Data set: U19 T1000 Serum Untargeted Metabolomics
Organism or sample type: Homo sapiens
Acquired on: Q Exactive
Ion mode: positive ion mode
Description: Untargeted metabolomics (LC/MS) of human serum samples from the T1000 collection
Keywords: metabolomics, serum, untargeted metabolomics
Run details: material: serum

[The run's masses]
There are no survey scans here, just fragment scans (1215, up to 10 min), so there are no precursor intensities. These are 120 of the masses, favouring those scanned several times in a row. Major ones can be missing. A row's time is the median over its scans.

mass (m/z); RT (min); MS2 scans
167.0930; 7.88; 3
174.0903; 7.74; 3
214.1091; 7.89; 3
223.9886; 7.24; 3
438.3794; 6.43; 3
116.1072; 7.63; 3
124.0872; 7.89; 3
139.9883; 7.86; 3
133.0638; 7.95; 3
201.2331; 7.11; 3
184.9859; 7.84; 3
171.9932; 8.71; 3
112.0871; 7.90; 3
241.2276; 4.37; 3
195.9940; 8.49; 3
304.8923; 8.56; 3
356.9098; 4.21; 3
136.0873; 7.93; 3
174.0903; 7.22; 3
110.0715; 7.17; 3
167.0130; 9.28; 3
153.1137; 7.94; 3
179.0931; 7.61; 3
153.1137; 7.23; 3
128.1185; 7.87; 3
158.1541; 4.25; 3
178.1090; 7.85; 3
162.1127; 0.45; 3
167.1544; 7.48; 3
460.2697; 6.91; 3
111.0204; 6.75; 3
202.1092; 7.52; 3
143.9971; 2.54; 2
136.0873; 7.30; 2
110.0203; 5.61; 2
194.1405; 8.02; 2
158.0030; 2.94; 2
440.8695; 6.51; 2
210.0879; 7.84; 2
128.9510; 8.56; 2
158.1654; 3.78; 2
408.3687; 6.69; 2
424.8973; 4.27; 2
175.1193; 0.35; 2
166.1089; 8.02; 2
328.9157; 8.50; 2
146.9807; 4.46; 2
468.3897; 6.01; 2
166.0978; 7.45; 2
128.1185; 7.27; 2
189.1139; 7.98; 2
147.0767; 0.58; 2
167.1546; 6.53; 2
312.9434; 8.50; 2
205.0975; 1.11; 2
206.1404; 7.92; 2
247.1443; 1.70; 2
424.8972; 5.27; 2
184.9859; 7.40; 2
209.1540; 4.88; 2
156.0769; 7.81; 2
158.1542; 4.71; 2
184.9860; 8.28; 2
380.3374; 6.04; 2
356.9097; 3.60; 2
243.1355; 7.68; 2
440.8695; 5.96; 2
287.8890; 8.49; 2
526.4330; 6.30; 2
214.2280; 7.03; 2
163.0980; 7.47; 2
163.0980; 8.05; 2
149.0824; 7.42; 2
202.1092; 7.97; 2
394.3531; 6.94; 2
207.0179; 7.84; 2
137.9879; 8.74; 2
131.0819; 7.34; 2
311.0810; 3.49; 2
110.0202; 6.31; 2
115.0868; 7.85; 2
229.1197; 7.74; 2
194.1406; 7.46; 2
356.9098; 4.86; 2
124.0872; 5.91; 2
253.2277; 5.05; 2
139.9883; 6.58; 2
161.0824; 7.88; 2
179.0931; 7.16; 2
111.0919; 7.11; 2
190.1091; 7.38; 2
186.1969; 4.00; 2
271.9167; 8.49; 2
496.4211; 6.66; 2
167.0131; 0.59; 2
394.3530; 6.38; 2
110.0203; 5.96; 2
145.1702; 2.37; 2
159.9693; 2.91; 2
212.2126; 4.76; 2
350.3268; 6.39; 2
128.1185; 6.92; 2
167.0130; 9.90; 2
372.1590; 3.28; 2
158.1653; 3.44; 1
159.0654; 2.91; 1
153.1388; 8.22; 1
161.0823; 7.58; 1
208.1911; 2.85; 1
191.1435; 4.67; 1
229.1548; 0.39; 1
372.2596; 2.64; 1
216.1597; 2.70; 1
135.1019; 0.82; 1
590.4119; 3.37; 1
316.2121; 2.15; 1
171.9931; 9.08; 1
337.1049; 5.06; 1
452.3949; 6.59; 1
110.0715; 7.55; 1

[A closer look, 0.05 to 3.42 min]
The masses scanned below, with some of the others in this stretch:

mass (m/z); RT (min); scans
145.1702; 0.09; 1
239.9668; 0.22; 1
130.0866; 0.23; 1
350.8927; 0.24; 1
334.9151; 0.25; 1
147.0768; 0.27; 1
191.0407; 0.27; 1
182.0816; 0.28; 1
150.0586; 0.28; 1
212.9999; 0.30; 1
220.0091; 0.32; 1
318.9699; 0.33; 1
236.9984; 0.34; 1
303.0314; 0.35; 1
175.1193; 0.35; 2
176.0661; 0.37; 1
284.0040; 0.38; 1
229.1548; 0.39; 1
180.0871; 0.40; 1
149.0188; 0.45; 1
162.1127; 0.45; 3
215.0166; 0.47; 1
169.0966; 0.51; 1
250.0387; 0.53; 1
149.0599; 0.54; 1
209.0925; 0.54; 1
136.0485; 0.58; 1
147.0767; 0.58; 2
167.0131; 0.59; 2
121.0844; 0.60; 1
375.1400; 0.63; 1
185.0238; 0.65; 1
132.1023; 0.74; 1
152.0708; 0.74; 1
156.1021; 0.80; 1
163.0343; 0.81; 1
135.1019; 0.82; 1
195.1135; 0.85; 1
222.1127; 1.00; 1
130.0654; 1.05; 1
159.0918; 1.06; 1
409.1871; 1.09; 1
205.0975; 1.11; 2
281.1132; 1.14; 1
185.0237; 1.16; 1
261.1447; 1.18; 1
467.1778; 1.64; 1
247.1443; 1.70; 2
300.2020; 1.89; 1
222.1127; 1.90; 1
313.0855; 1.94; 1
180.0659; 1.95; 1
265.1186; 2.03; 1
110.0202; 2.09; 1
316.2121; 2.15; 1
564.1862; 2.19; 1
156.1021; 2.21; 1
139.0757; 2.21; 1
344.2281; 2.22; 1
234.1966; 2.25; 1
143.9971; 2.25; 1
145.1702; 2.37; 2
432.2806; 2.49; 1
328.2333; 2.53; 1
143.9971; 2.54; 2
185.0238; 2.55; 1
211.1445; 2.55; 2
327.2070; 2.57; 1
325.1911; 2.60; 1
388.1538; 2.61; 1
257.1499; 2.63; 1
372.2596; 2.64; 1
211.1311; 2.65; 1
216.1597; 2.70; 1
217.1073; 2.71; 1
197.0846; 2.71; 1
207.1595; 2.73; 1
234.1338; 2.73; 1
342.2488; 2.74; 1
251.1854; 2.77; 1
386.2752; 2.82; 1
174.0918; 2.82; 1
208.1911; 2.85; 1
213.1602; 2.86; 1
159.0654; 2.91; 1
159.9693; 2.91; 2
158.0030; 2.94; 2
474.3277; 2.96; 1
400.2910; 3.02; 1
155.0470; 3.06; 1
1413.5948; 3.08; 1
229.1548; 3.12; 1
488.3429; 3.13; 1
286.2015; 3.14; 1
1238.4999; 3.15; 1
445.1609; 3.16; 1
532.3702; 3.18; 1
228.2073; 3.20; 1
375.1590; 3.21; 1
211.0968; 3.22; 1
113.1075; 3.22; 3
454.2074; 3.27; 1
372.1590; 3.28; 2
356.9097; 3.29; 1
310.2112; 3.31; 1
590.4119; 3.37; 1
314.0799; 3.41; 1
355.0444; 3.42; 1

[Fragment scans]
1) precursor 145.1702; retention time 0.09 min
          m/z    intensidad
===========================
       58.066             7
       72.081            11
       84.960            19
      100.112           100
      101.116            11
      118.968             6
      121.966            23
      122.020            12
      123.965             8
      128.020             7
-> Likely formula C8H20N2 ([M+H]+, ion C8H21N2+). (p = 0.91). Class: Organonitrogen compounds.
Possible structures for C8H20N2 [M+H]+ (probability): 0.32 N,N'-diethylbutane-1,4-diamine, CCNCCCCNCC | 0.68 something else
Assigned peaks: 58.066 C3H8N+ (loss of C5H13N) | 72.081 C4H10N+ (loss of C4H11N) | 100.112 C6H14N+ (loss of C2H7N)

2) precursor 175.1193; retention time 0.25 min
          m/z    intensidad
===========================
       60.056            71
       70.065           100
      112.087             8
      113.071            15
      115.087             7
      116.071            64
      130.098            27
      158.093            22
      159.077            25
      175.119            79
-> Neutral formula C6H14N4O2 ([M+H]+); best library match Arginine, SMILES N=C(N)NCCCC(N)C(=O)O.
Assigned peaks: 70.065 C4H8N+ (loss of C2H7N3O2) | 112.087 C5H10N3+ (loss of CH5NO2) | 113.071 C5H9N2O+ (loss of CH6N2O) | 115.087 C5H11N2O+ (loss of CH4N2O) | 116.071 C5H10NO2+ (piece *CCCC(N)C(=O)O) | 130.098 C5H12N3O+ (loss of CH3NO) | 158.093 C6H12N3O2+ (loss of NH3) | 175.119 C6H15N4O2+ (precursor)

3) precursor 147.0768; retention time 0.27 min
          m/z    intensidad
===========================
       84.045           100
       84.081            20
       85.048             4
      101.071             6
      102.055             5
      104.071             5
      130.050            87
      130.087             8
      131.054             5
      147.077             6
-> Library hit: Glutamine; C5H10N2O3; [M+H]+; N=C(O)CCC(N)C(=O)O.
Assigned peaks: 84.045 C4H6NO+ (loss of CH5NO2) | 101.071 C4H9N2O+ (loss of CH2O2) | 102.055 C4H8NO2+ (loss of CH3NO) | 130.050 C5H8NO3+ (loss of NH3) | 147.077 C5H11N2O3+ (precursor)

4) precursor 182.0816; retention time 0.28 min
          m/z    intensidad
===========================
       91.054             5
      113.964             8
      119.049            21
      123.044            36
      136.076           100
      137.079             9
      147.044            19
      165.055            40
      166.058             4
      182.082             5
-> Neutral formula C9H11NO3 ([M+H]+); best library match Tyrosine, SMILES NC(Cc1ccc(O)cc1)C(=O)O. No standard was run, so an isomer is possible.
Assigned peaks: 91.054 C7H7+ (loss of C2H5NO3) | 119.049 C8H7O+ (loss of CH5NO2) | 123.044 C7H7O2+ (loss of C2H5NO) | 136.076 C8H10NO+ (loss of CH2O2) | 147.044 C9H7O2+ (loss of H2O + NH3) | 165.055 C9H9O3+ (loss of NH3) | 182.082 C9H12NO3+ (precursor)

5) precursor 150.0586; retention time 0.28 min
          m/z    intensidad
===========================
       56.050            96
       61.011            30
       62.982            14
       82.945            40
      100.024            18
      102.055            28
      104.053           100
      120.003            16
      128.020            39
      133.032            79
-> [M+H]+ of C5H11NO2S. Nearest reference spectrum Methionine, CSCCC(N)C(=O)O; the fit is partial, so an isomer is as likely.
Assigned peaks: 56.050 C3H6N+ (loss of C2H6O2S) | 61.011 C2H5S+ (loss of C3H7NO2) | 102.055 C4H8NO2+ (loss of CH4S) | 104.053 C4H10NS+ (loss of CH2O2) | 133.032 C5H9O2S+ (loss of NH3)

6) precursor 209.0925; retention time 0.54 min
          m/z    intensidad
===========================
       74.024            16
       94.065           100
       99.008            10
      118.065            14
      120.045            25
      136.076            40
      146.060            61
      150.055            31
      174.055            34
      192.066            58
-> Level 2: Kynurenine | C10H12N2O3 | [M+H]+ | Nc1ccccc1C(=O)CC(N)C(=O)O.
Assigned peaks: 74.024 C2H4NO2+ (loss of C8H9NO) | 94.065 C6H8N+ (piece *c1ccccc1N) | 99.008 C4H3O3+ (loss of C6H10N2) | 118.065 C8H8N+ (loss of C2H5NO3) | 120.045 C7H6NO+ (piece *C(=O)c1ccccc1N) | 136.076 C8H10NO+ (piece *CC(=O)c1ccccc1N) | 146.060 C9H8NO+ (loss of CH5NO2) | 150.055 C8H8NO2+ (loss of C2H5NO) | 174.055 C10H8NO2+ (loss of H2O + NH3) | 192.066 C10H10NO3+ (loss of NH3)

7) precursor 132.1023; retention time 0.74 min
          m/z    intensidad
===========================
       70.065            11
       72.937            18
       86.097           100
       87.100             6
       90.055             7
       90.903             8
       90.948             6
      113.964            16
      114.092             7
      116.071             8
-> Likely formula C6H13NO2 ([M+H]+, ion C6H14NO2+). (p = 0.96).
Possible structures for C6H13NO2 [M+H]+ (probability): 0.28 Leucine, CC(C)CC(N)C(=O)O | 0.12 Isoleucine, CCC(C)C(N)C(=O)O | 0.05 Norleucine, CCCCC(N)C(=O)O | 0.55 something else
Assigned peaks: 70.065 C4H8N+ (loss of C2H6O2) | 86.097 C5H12N+ (loss of CH2O2) | 90.055 C3H8NO2+ (loss of C3H6) | 114.092 C6H12NO+ (loss of H2O) | 116.071 C5H10NO2+ (loss of CH4)

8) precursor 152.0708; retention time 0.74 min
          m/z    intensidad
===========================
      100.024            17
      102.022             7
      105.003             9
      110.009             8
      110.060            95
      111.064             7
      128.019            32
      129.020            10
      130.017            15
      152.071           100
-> C8H9NO2, seen as [M+H]+; assigned to Acetaminophen, CC(=O)Nc1ccc(O)cc1. (p = 0.93).
Possible structures for C8H9NO2 [M+H]+ (probability): 0.93 Acetaminophen, CC(=O)Nc1ccc(O)cc1 | 0.07 something else
Assigned peaks: 110.060 C6H8NO+ (loss of C2H2O) | 152.071 C8H10NO2+ (precursor)

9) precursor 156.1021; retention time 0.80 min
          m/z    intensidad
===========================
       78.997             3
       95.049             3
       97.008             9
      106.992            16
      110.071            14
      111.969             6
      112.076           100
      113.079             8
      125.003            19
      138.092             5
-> Ion formula C8H14NO2+; adduct and structure open. (p = 0.97).
Possible structures for C8H13NO2 [M+H]+ (probability): 0.07 2-(7-oxoazepan-2-yl)acetaldehyde, O=CCC1CCCCC(=O)N1 | 0.04 2-[(2S,4S)-4-methyl-6-oxopiperidin-2-yl]acetaldehyde, CC1CC(=O)NC(CC=O)C1 | 0.89 something else
Assigned peaks: 112.076 C6H10NO+ (loss of C2H4O) | 138.092 C8H12NO+ (loss of H2O)

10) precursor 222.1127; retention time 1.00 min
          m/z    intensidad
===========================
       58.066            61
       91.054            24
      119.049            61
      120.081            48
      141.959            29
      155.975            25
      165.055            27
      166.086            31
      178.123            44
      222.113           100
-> Ion formula C12H16NO3+; adduct and structure open. (p = 1.00).
Assigned peaks: 58.066 C3H8N+ (loss of C9H8O3) | 91.054 C7H7+ (loss of C5H9NO3) | 119.049 C8H7O+ (loss of C4H9NO2) | 120.081 C8H10N+ (loss of C4H6O3) | 165.055 C9H9O3+ (loss of C3H7N) | 166.086 C9H12NO2+ (loss of C3H4O) | 178.123 C11H16NO+ (loss of CO2) | 222.113 C12H16NO3+ (precursor)

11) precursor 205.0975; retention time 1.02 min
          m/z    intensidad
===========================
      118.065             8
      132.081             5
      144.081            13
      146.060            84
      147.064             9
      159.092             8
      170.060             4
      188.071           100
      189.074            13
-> Putatively Tryptophan (C11H12N2O2, [M+H]+): NC(Cc1c[nH]c2ccccc12)C(=O)O Ambiguous: O=C(O)CNCc1c[nH]c2ccccc12 fits too.
Assigned peaks: 118.065 C8H8N+ (loss of C3H5NO2) | 132.081 C9H10N+ (loss of C2H3NO2) | 144.081 C10H10N+ (loss of CH3NO2) | 146.060 C9H8NO+ (loss of C2H5NO) | 159.092 C10H11N2+ (loss of CH2O2) | 170.060 C11H8NO+ (loss of H2O + NH3) | 188.071 C11H10NO2+ (loss of NH3)

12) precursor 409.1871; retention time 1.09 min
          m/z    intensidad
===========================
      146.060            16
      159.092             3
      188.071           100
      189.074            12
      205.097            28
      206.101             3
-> Appears at about the same time as scan 11, and together they fit one molecule, C11H12N2O2, as [M+H]+ there and [2M+H]+ here. The ion is then C22H25N4O4+.
Assigned peaks: 146.060 C9H8NO+ | 188.071 C11H10NO2+ | 205.097 C11H13N2O2+

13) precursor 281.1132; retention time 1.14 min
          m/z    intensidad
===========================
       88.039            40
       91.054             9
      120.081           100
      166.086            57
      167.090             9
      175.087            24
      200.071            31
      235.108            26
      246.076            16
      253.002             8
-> Tentative: Asp-Phe (C13H16N2O5, [M+H]+), NC(CC(=O)O)C(O)=NC(Cc1ccccc1)C(=O)O, or a close isomer.
Assigned peaks: 88.039 C3H6NO2+ (loss of C10H11NO3) | 91.054 C7H7+ (loss of C6H10N2O5) | 120.081 C8H10N+ (loss of C5H7NO5) | 166.086 C9H12NO2+ (loss of C4H5NO3) | 175.087 C10H11N2O+ (loss of C3H6O4) | 200.071 C12H10NO2+ | 235.108 C12H15N2O3+ (loss of CH2O2) | 246.076 C13H12NO4+ (loss of H2O + NH3)

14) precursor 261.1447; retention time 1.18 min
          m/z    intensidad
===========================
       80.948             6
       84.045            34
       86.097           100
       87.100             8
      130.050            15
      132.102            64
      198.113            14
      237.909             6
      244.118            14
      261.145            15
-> [M+H]+, C11H20N2O5, CC(C)CC(NC(=O)CCC(N)C(=O)O)C(=O)O, gamma-Glutamylleucine [level 2] A positional isomer or stereoisomer could give the same spectrum.
Assigned peaks: 84.045 C4H6NO+ (loss of C7H15NO4) | 86.097 C5H12N+ (loss of C6H9NO5) | 130.050 C5H8NO3+ (loss of C6H13NO2) | 132.102 C6H14NO2+ (loss of C5H7NO3) | 198.113 C10H16NO3+ (loss of CH5NO2) | 244.118 C11H18NO5+ (loss of NH3) | 261.145 C11H21N2O5+ (precursor)

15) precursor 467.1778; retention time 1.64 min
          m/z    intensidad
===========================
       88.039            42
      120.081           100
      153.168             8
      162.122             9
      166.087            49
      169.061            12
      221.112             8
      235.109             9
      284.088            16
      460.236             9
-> Likely formula C20H26N4O9 ([M+H]+, ion C20H27N4O9+). (p = 0.98). Class: Polypeptides.
Assigned peaks: 88.039 C3H6NO2+ | 120.081 C8H10N+ | 166.087 C9H12NO2+ | 169.061 C7H9N2O3+ | 235.109 C12H15N2O3+ | 284.088 C11H14N3O6+ (loss of C9H13NO3)

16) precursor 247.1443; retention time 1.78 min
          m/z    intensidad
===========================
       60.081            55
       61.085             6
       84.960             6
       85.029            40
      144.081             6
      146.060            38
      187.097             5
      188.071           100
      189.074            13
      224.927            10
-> Formula C14H18N2O2, ion [M+H]+. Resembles Hypaphorine (C[N+](C)(C)C(Cc1c[nH]c2ccccc12)C(=O)[O-]) but not peak for peak; possibly an isomer.
Assigned peaks: 60.081 C3H10N+ (loss of C11H9NO2) | 144.081 C10H10N+ (loss of C4H9NO2) | 146.060 C9H8NO+ (loss of C5H11NO) | 188.071 C11H10NO2+ (loss of C3H9N)

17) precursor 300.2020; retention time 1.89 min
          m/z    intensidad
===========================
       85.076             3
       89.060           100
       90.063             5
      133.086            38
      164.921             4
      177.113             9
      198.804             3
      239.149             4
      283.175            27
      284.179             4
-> C12H26O7, seen as [M+NH4]+; assigned to Hexaethylene glycol, OCCOCCOCCOCCOCCOCCO. (p = 0.92).
Possible structures for C12H26O7 [M+NH4]+ (probability): 0.92 Hexaethylene glycol, OCCOCCOCCOCCOCCOCCO | 0.08 something else
Assigned peaks: 89.060 C4H9O2+ (piece *CCOCCO) | 133.086 C6H13O3+ (piece *CCOCCOCCO) | 283.175 C12H27O7+ (loss of NH3)

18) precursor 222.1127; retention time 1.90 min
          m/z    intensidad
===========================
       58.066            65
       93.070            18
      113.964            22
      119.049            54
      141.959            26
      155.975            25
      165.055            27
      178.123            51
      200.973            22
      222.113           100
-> Ion formula C12H16NO3+; adduct and structure open. (p = 1.00).
Assigned peaks: 58.066 C3H8N+ (loss of C9H8O3) | 93.070 C7H9+ (loss of C5H7NO3) | 119.049 C8H7O+ (loss of C4H9NO2) | 165.055 C9H9O3+ (loss of C3H7N) | 178.123 C11H16NO+ (loss of CO2) | 222.113 C12H16NO3+ (precursor)

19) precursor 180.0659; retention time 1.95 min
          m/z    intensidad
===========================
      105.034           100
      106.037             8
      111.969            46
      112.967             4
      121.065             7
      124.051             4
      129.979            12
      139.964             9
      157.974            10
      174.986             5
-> Ion formula C9H10NO3+; adduct and structure open. (p = 1.00).
Assigned peaks: 105.034 C7H5O+ (loss of C2H5NO2) | 121.065 C8H9O+ (loss of CHNO2)

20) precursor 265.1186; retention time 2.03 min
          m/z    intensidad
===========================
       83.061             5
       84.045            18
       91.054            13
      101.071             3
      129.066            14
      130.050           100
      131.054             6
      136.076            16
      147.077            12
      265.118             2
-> Phenylacetylglutamine, C13H16N2O4, [M+H]+, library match (level 2). SMILES NC(=O)CCC(NC(=O)Cc1ccccc1)C(=O)O.
Assigned peaks: 83.061 C4H7N2+ (loss of C9H10O4) | 84.045 C4H6NO+ (loss of C9H11NO3) | 91.054 C7H7+ benzyl/tropylium | 101.071 C4H9N2O+ (loss of C9H8O3) | 129.066 C5H9N2O2+ (loss of C8H8O2) | 130.050 C5H8NO3+ (piece *C(CCC(N)=O)C(=O)O) | 136.076 C8H10NO+ (piece *NC(=O)Cc1ccccc1) | 147.077 C5H11N2O3+ (piece *NC(CCC(N)=O)C(=O)O) | 265.118 C13H17N2O4+ (precursor)

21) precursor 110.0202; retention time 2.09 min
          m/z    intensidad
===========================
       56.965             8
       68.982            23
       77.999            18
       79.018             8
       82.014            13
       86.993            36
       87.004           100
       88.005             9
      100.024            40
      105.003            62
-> Reads as inorganic or metal-containing ion. (p = 0.65)

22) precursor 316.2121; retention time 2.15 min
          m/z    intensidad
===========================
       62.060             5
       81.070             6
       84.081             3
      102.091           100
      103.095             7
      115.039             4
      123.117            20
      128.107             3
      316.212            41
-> Likely formula C16H29NO5 ([M+H]+, ion C16H30NO5+). (p = 0.91).
Possible structures for C16H29NO5 [M+H]+ (probability): 0.11 COC(=O)CCC(=O)OCCN1C(C)(C)CC(O)CC1(C)C | 0.03 CC1(C)CC(OC(=O)CCCC(=O)O)CC(C)(C)N1CCO (in silico) | 0.03 COC(=O)CCC(=O)OC1CC(C)(C)N(CCO)C(C)(C)C1 (in silico) | 0.83 something else
Assigned peaks: 62.060 C2H8NO+ | 81.070 C6H9+ | 102.091 C5H12NO+ | 115.039 C5H7O3+ | 123.117 C9H15+ (loss of C7H15NO5) | 316.212 C16H30NO5+ (precursor)

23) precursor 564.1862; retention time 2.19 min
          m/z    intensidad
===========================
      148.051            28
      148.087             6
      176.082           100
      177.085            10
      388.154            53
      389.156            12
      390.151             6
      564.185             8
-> Likely formula C25H30ClN5O8 ([M+H]+, ion C25H31ClN5O8+). (p = 0.97).
Possible structures for C25H30ClN5O8 [M+H]+ (probability): 0.21 O=C(O)C1OC(Oc2ccc(N3CCN(CCCn4nc5ccccn5c4=O)CC3)cc2Cl)C(O)C(O)C1O (in silico) | 0.79 something else
Assigned peaks: 148.051 C7H6N3O+ | 148.087 C8H10N3+ | 176.082 C9H10N3O+ | 388.154 C19H23ClN5O2+ (loss of C6H8O6) | 564.185 C25H31ClN5O8+ (precursor)

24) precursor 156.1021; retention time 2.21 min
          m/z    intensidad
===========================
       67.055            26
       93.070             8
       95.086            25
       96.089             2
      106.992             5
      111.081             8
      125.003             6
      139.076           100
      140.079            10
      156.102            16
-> Ion formula C8H14NO2+; adduct and structure open. (p = 0.99).
Assigned peaks: 67.055 C5H7+ (loss of C3H7NO2) | 93.070 C7H9+ (loss of CH5NO2) | 95.086 C7H11+ (loss of CH3NO2) | 111.081 C7H11O+ (loss of CH3NO) | 139.076 C8H11O2+ (loss of NH3) | 156.102 C8H14NO2+ (precursor)

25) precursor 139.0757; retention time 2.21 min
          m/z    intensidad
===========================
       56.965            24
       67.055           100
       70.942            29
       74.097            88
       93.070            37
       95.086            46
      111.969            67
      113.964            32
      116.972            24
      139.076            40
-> Mass differences fit CO2 to 95.086, CH2O2 to 93.070. Small ions: 95.086 C7H11+, 93.070 C7H9+, 74.097 C4H12N+, 67.055 C5H7+. No formula scored well. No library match.

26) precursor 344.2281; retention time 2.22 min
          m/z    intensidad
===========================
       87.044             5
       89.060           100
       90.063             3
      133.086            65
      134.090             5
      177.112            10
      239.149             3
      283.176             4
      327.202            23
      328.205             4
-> C14H30O8, seen as [M+NH4]+; assigned to heptaethylene glycol, OCCOCCOCCOCCOCCOCCOCCO. (p = 0.96).
Possible structures for C14H30O8 [M+NH4]+ (probability): 0.96 heptaethylene glycol, OCCOCCOCCOCCOCCOCCOCCO | 0.04 something else
Assigned peaks: 87.044 C4H7O2+ | 89.060 C4H9O2+ (piece *CCOCCO) | 133.086 C6H13O3+ (piece *CCOCCOCCO) | 177.112 C8H17O4+ (piece *CCOCCOCCOCCO) | 327.202 C14H31O8+ (loss of NH3)

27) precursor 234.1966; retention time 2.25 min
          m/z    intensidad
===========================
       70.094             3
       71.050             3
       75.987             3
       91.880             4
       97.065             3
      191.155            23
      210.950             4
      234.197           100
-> Likely formula C14H23N3 ([M+H]+, ion C14H24N3+). This scan alone may not settle the call. (p = 0.75).
Assigned peaks: 191.155 C12H19N2+ (loss of C2H5N) | 234.197 C14H24N3+ (precursor)

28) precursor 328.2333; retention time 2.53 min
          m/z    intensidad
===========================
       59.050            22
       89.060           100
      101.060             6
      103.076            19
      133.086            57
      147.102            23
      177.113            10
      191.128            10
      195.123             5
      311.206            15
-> Likely formula C14H30O7 ([M+NH4]+, ion C14H34NO7+). (p = 0.97). Class: Organooxygen compounds.
Possible structures for C14H30O7 [M+NH4]+ (probability): 0.10 OCCCOCCOCCOCCOCCOCCCO | 0.05 OCCCOCCCOCCOCCOCCOCCO (in silico) | 0.04 CC(O)COC(C)COCCOCCOCCOCCO (in silico) | 0.81 something else
Assigned peaks: 59.050 C3H7O+ | 89.060 C4H9O2+ | 101.060 C5H9O2+ | 103.076 C5H11O2+ | 133.086 C6H13O3+ | 147.102 C7H15O3+ | 177.113 C8H17O4+ | 195.123 C8H19O5+ (loss of C6H15NO2) | 311.206 C14H31O7+ (loss of NH3)

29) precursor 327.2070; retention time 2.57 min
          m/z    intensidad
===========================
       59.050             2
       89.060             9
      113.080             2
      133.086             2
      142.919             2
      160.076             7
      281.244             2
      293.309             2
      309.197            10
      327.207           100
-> Likely formula C20H26N2O2 ([M+H]+, ion C20H27N2O2+). (p = 0.85).
Possible structures for C20H26N2O2 [M+H]+ (probability): 0.22 hydroquinidine, CCC1CN2CCC1CC2C(O)c1ccnc2ccc(OC)cc12 | 0.78 something else
Assigned peaks: 59.050 C3H7O+ | 160.076 C10H10NO+ (loss of C10H17NO) | 309.197 C20H25N2O+ (loss of H2O) | 327.207 C20H27N2O2+ (precursor)

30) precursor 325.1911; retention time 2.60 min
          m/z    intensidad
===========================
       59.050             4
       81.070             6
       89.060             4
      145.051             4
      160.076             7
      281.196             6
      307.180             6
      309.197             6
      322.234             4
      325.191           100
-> Ion formula C20H25N2O2+; adduct and structure open. (p = 0.99).
Assigned peaks: 59.050 C3H7O+ | 81.070 C6H9+ | 160.076 C10H10NO+ (loss of C10H15NO) | 307.180 C20H23N2O+ (loss of H2O) | 325.191 C20H25N2O2+ (precursor)

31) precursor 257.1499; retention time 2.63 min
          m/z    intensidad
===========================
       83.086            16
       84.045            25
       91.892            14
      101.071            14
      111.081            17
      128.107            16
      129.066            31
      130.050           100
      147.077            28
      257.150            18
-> Likely formula C12H20N2O4 ([M+H]+, ion C12H21N2O4+). (p = 0.73).
Possible structures for C12H20N2O4 [M+H]+ (probability): 0.17 N(2)-[(2E)-3-methylhex-2-enoyl]-glutamine, CCCC(C)=CC(=O)NC(CCC(N)=O)C(=O)O | 0.06 5-amino-2-(hept-2-enoylamino)-5-oxopentanoic acid, CCCCC=CC(=O)NC(CCC(N)=O)C(=O)O (in silico) | 0.77 something else
Assigned peaks: 83.086 C6H11+ (loss of C6H10N2O4) | 84.045 C4H6NO+ (loss of C8H15NO3) | 101.071 C4H9N2O+ (loss of C8H12O3) | 111.081 C7H11O+ (loss of C5H10N2O3) | 128.107 C7H14NO+ (loss of C5H7NO3) | 129.066 C5H9N2O2+ (loss of C7H12O2) | 130.050 C5H8NO3+ (loss of C7H13NO) | 147.077 C5H11N2O3+ (loss of C7H10O) | 257.150 C12H21N2O4+ (precursor)

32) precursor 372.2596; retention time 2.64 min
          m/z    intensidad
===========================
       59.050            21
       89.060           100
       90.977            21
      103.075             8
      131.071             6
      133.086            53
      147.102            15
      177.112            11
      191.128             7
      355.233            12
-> Likely formula C16H34O8 ([M+NH4]+, ion C16H38NO8+). (p = 0.97). Class: Organooxygen compounds.
Possible structures for C16H34O8 [M+NH4]+ (probability): 0.08 COCCOCCOCCOCCOCCOCCOCCOC | 0.06 CC(O)COC(C)COCCOCCOCCOCCOCCO (in silico) | 0.04 OCCCOCCOCCOCCOCCOCCOCCCO | 0.82 something else
Assigned peaks: 59.050 C3H7O+ | 89.060 C4H9O2+ | 103.075 C5H11O2+ | 131.071 C6H11O3+ | 133.086 C6H13O3+ | 147.102 C7H15O3+ | 177.112 C8H17O4+ | 191.128 C9H19O4+ | 355.233 C16H35O8+ (loss of NH3)

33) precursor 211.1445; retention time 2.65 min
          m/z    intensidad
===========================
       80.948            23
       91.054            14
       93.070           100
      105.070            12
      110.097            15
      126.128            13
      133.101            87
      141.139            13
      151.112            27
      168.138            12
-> Ion formula C11H19N2O2+; adduct and structure open. (p = 0.99).
Assigned peaks: 91.054 C7H7+ (loss of C4H12N2O2) | 93.070 C7H9+ (loss of C4H10N2O2) | 105.070 C8H9+ (loss of C3H10N2O2) | 110.097 C7H12N+ (loss of C4H7NO2) | 126.128 C8H16N+ (loss of C3H3NO2) | 133.101 C10H13+ (loss of CH6N2O2) | 141.139 C8H17N2+ (loss of C3H2O2) | 151.112 C10H15O+ (loss of CH4N2O) | 168.138 C10H18NO+ (loss of HNCO)

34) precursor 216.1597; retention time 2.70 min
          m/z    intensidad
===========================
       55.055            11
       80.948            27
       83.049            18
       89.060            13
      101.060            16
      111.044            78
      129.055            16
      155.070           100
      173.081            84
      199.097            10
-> Best ion formula, uncertain: C11H22NO3+. Much of the strong signal is not assigned to this ion.

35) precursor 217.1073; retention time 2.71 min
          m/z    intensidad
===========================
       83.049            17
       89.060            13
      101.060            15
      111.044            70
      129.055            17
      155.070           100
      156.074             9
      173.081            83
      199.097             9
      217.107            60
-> Ion formula C10H17O5+; adduct and structure open. (p = 0.99).
Assigned peaks: 83.049 C5H7O+ (loss of C5H10O4) | 89.060 C4H9O2+ (loss of C6H8O3) | 101.060 C5H9O2+ (loss of C5H8O3) | 111.044 C6H7O2+ (loss of C4H10O3) | 129.055 C6H9O3+ (loss of C4H8O2) | 155.070 C8H11O3+ (loss of C2H6O2) | 173.081 C8H13O4+ (loss of C2H4O) | 199.097 C10H15O4+ (loss of H2O) | 217.107 C10H17O5+ (precursor)

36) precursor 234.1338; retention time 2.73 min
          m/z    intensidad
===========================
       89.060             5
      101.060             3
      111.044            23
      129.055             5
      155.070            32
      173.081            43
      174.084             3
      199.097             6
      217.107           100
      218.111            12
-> Ion formula C10H20NO5+; adduct and structure open. (p = 1.00).
Assigned peaks: 89.060 C4H9O2+ (loss of C6H11NO3) | 111.044 C6H7O2+ | 129.055 C6H9O3+ (loss of C4H11NO2) | 155.070 C8H11O3+ | 173.081 C8H13O4+ (loss of C2H7NO) | 199.097 C10H15O4+ (loss of H2O + NH3) | 217.107 C10H17O5+ (loss of NH3)

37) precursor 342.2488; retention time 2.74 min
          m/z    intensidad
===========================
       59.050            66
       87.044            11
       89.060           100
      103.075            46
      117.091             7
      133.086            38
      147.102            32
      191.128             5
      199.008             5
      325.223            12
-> Likely formula C15H32O7 ([M+NH4]+, ion C15H36NO7+). (p = 0.98).
Possible structures for C15H32O7 [M+NH4]+ (probability): 0.11 CCOCCOCCOCCOCCOCCOCCOC | 0.08 COCCOCCCOCCOCCOCCOCCOC (in silico) | 0.03 OCCCOCCCOCCCOCCOCCOCCO (in silico) | 0.78 something else
Assigned peaks: 59.050 C3H7O+ | 87.044 C4H7O2+ | 89.060 C4H9O2+ | 103.075 C5H11O2+ | 117.091 C6H13O2+ | 133.086 C6H13O3+ | 147.102 C7H15O3+ | 325.223 C15H33O7+ (loss of NH3)

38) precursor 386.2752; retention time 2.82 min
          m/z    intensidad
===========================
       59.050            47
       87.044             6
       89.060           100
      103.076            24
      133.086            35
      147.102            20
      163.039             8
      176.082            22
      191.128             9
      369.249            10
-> Likely formula C17H36O8 ([M+NH4]+, ion C17H40NO8+). (p = 0.97). Class: Organooxygen compounds.
Assigned peaks: 59.050 C3H7O+ | 87.044 C4H7O2+ | 89.060 C4H9O2+ | 103.076 C5H11O2+ | 133.086 C6H13O3+ | 147.102 C7H15O3+ | 191.128 C9H19O4+ | 369.249 C17H37O8+ (loss of NH3)

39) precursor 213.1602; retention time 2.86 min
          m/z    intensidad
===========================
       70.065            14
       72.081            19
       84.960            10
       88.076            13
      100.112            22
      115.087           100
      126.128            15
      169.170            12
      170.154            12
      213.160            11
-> Ion formula C11H21N2O2+; adduct and structure open. (p = 1.00). Class: Carboxylic acids and derivatives.
Assigned peaks: 70.065 C4H8N+ (loss of C7H13NO2) | 72.081 C4H10N+ (loss of C7H11NO2) | 88.076 C4H10NO+ (loss of C7H11NO) | 100.112 C6H14N+ (loss of C5H7NO2) | 115.087 C5H11N2O+ (loss of C6H10O) | 126.128 C8H16N+ (loss of C3H5NO2) | 169.170 C10H21N2+ (loss of CO2) | 170.154 C10H20NO+ (loss of HNCO) | 213.160 C11H21N2O2+ (precursor)

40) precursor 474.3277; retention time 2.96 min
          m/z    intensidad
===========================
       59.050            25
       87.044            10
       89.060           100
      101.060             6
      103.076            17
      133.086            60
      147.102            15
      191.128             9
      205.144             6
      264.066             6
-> Likely formula C21H44O10 ([M+NH4]+, ion C21H48NO10+). (p = 0.97).
Possible structures for C21H44O10 [M+NH4]+ (probability): 0.12 CCOCCOCCOCCOCCOCCOCCOCCOCCOCCOC | 0.88 something else
Assigned peaks: 59.050 C3H7O+ | 87.044 C4H7O2+ | 89.060 C4H9O2+ | 101.060 C5H9O2+ | 103.076 C5H11O2+ | 133.086 C6H13O3+ | 147.102 C7H15O3+ | 191.128 C9H19O4+ | 205.144 C10H21O4+

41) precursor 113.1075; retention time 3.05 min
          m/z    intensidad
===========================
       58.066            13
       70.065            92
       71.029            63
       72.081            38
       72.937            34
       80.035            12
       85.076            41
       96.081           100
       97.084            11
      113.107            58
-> Ion formula C6H13N2+; adduct and structure open. (p = 1.00).
Assigned peaks: 58.066 C3H8N+ (loss of C3H5N) | 70.065 C4H8N+ (loss of C2H5N) | 72.081 C4H10N+ (loss of C2H3N) | 85.076 C4H9N2+ (loss of C2H4) | 96.081 C6H10N+ (loss of NH3) | 113.107 C6H13N2+ (precursor)

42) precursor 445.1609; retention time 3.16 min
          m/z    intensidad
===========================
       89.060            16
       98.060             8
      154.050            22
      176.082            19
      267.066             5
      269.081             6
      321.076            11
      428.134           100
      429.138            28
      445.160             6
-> Best ion formula, uncertain: C22H25N2O8+. (p = 0.59).
Assigned peaks: 89.060 C4H9O2+ | 98.060 C5H8NO+ | 154.050 C7H8NO3+ | 267.066 C16H11O4+ (loss of C6H14N2O4) | 269.081 C16H13O4+ (loss of C6H12N2O4) | 321.076 C19H13O5+ | 428.134 C22H22NO8+ (loss of NH3) | 445.160 C22H25N2O8+ (precursor)

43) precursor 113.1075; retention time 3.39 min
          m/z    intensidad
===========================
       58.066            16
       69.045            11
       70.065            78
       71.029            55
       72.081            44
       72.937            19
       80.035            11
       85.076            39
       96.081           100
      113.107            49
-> Ion formula C6H13N2+; adduct and structure open. (p = 1.00).
Assigned peaks: 58.066 C3H8N+ (loss of C3H5N) | 69.045 C3H5N2+ (loss of C3H8) | 70.065 C4H8N+ (loss of C2H5N) | 72.081 C4H10N+ (loss of C2H3N) | 85.076 C4H9N2+ (loss of C2H4) | 96.081 C6H10N+ (loss of NH3) | 113.107 C6H13N2+ (precursor)

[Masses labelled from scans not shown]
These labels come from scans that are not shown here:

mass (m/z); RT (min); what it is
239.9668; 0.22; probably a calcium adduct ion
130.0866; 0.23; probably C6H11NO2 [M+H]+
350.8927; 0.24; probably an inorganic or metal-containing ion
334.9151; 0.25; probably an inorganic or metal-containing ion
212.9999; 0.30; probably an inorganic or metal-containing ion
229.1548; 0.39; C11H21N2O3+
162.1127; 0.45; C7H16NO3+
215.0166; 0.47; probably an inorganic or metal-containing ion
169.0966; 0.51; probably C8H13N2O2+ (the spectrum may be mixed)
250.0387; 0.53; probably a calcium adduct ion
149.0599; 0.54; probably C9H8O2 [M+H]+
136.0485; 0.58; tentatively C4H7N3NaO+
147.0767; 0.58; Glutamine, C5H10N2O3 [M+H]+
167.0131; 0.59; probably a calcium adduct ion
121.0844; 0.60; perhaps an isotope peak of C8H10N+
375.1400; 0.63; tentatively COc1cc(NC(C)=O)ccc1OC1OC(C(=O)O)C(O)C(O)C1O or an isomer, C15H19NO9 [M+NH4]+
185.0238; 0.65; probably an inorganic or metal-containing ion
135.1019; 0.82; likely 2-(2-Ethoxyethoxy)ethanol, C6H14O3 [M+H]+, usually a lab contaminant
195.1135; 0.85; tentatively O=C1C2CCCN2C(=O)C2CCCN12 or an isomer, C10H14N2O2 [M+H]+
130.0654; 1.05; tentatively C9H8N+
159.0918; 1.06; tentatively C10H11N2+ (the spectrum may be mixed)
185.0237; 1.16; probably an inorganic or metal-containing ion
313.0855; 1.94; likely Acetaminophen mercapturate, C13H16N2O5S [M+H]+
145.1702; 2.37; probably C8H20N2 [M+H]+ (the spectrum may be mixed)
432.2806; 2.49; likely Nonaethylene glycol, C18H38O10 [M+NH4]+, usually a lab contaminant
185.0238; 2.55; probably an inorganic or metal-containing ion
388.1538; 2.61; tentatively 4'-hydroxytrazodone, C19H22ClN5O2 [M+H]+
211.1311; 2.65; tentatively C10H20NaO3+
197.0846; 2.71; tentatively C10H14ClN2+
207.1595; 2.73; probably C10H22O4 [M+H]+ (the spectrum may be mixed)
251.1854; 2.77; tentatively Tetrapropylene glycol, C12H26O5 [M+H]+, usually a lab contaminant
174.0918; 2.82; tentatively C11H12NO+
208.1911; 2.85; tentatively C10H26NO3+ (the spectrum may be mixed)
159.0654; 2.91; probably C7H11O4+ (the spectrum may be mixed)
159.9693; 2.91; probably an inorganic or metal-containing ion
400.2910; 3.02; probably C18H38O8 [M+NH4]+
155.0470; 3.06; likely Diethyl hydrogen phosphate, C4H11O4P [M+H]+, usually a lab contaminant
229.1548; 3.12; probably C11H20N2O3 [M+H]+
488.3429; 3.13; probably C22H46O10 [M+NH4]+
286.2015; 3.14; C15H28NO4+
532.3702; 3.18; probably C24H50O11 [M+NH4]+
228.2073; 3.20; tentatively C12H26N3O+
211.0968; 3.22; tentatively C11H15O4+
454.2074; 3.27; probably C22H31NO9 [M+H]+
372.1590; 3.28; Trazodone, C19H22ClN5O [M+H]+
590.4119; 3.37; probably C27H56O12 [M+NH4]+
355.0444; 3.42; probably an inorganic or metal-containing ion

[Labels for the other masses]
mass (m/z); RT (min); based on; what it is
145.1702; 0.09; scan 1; probably C8H20N2 [M+H]+
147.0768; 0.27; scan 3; putatively Glutamine, C5H10N2O3 [M+H]+
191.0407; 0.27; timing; probably [M+2Na-H]+ of the molecule that gives 147.0768 (putatively Glutamine)
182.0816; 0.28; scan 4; putatively Tyrosine, C9H11NO3 [M+H]+
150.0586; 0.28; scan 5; tentatively Methionine or an isomer, C5H11NO2S [M+H]+
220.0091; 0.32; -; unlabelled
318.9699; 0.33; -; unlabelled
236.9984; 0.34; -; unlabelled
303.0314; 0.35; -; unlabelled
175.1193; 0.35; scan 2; putatively Arginine, C6H14N4O2 [M+H]+
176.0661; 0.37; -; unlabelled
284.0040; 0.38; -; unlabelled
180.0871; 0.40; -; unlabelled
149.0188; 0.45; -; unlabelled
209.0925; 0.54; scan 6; putatively Kynurenine, C10H12N2O3 [M+H]+
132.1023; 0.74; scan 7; probably C6H13NO2 [M+H]+
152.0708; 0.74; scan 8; Acetaminophen, C8H9NO2 [M+H]+
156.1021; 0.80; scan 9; C8H14NO2+
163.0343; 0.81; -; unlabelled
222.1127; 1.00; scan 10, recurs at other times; C12H16NO3+ (perhaps background, or a peak's tail)
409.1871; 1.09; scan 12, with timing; probably [2M+H]+ of the molecule that gives 205.0975 (putatively Tryptophan or an isomer)
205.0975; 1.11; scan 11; putatively Tryptophan or an isomer, C11H12N2O2 [M+H]+
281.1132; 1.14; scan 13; tentatively Asp-Phe or an isomer, C13H16N2O5 [M+H]+
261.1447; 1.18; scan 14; putatively gamma-Glutamylleucine or an isomer, C11H20N2O5 [M+H]+
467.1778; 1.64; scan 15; probably C20H26N4O9 [M+H]+
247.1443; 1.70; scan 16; tentatively Hypaphorine or an isomer, C14H18N2O2 [M+H]+
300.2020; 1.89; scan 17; Hexaethylene glycol, C12H26O7 [M+NH4]+, usually a lab contaminant
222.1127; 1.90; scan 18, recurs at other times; C12H16NO3+ (perhaps background, or a peak's tail)
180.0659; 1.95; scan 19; C9H10NO3+
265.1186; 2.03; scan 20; putatively Phenylacetylglutamine, C13H16N2O4 [M+H]+
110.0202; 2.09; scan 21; probably an inorganic or metal-containing ion
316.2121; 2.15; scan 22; probably C16H29NO5 [M+H]+
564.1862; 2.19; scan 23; probably C25H30ClN5O8 [M+H]+
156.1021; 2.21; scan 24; C8H14NO2+
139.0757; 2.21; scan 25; unlabelled
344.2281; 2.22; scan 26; heptaethylene glycol, C14H30O8 [M+NH4]+, usually a lab contaminant
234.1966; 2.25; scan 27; probably C14H23N3 [M+H]+
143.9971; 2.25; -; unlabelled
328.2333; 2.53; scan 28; probably C14H30O7 [M+NH4]+
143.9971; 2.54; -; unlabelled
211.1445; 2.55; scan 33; C11H19N2O2+
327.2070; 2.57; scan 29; probably C20H26N2O2 [M+H]+
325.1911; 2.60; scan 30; C20H25N2O2+
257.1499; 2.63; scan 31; probably C12H20N2O4 [M+H]+
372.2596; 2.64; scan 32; probably C16H34O8 [M+NH4]+
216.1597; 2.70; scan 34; tentatively C11H22NO3+ (the spectrum may be mixed)
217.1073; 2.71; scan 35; C10H17O5+
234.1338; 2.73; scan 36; C10H20NO5+
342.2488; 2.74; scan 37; probably C15H32O7 [M+NH4]+
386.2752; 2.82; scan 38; probably C17H36O8 [M+NH4]+
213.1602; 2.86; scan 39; C11H21N2O2+
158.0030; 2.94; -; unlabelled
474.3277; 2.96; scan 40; probably C21H44O10 [M+NH4]+
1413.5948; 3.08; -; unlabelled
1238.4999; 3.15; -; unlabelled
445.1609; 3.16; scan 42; tentatively C22H25N2O8+
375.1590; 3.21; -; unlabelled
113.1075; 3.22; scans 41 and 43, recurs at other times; C6H13N2+ (perhaps background, or a peak's tail)
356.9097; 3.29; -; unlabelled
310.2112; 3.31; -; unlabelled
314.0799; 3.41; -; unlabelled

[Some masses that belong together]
- At 0.27 min, 2 masses probably come from one molecule, putatively Glutamine (C5H10N2O3): 147.0768 [M+H]+ and 191.0407 [M+2Na-H]+.
- At 1.11 min, 2 masses probably come from one molecule, putatively Tryptophan or an isomer (C11H12N2O2): 205.0975 [M+H]+ and 409.1871 [2M+H]+.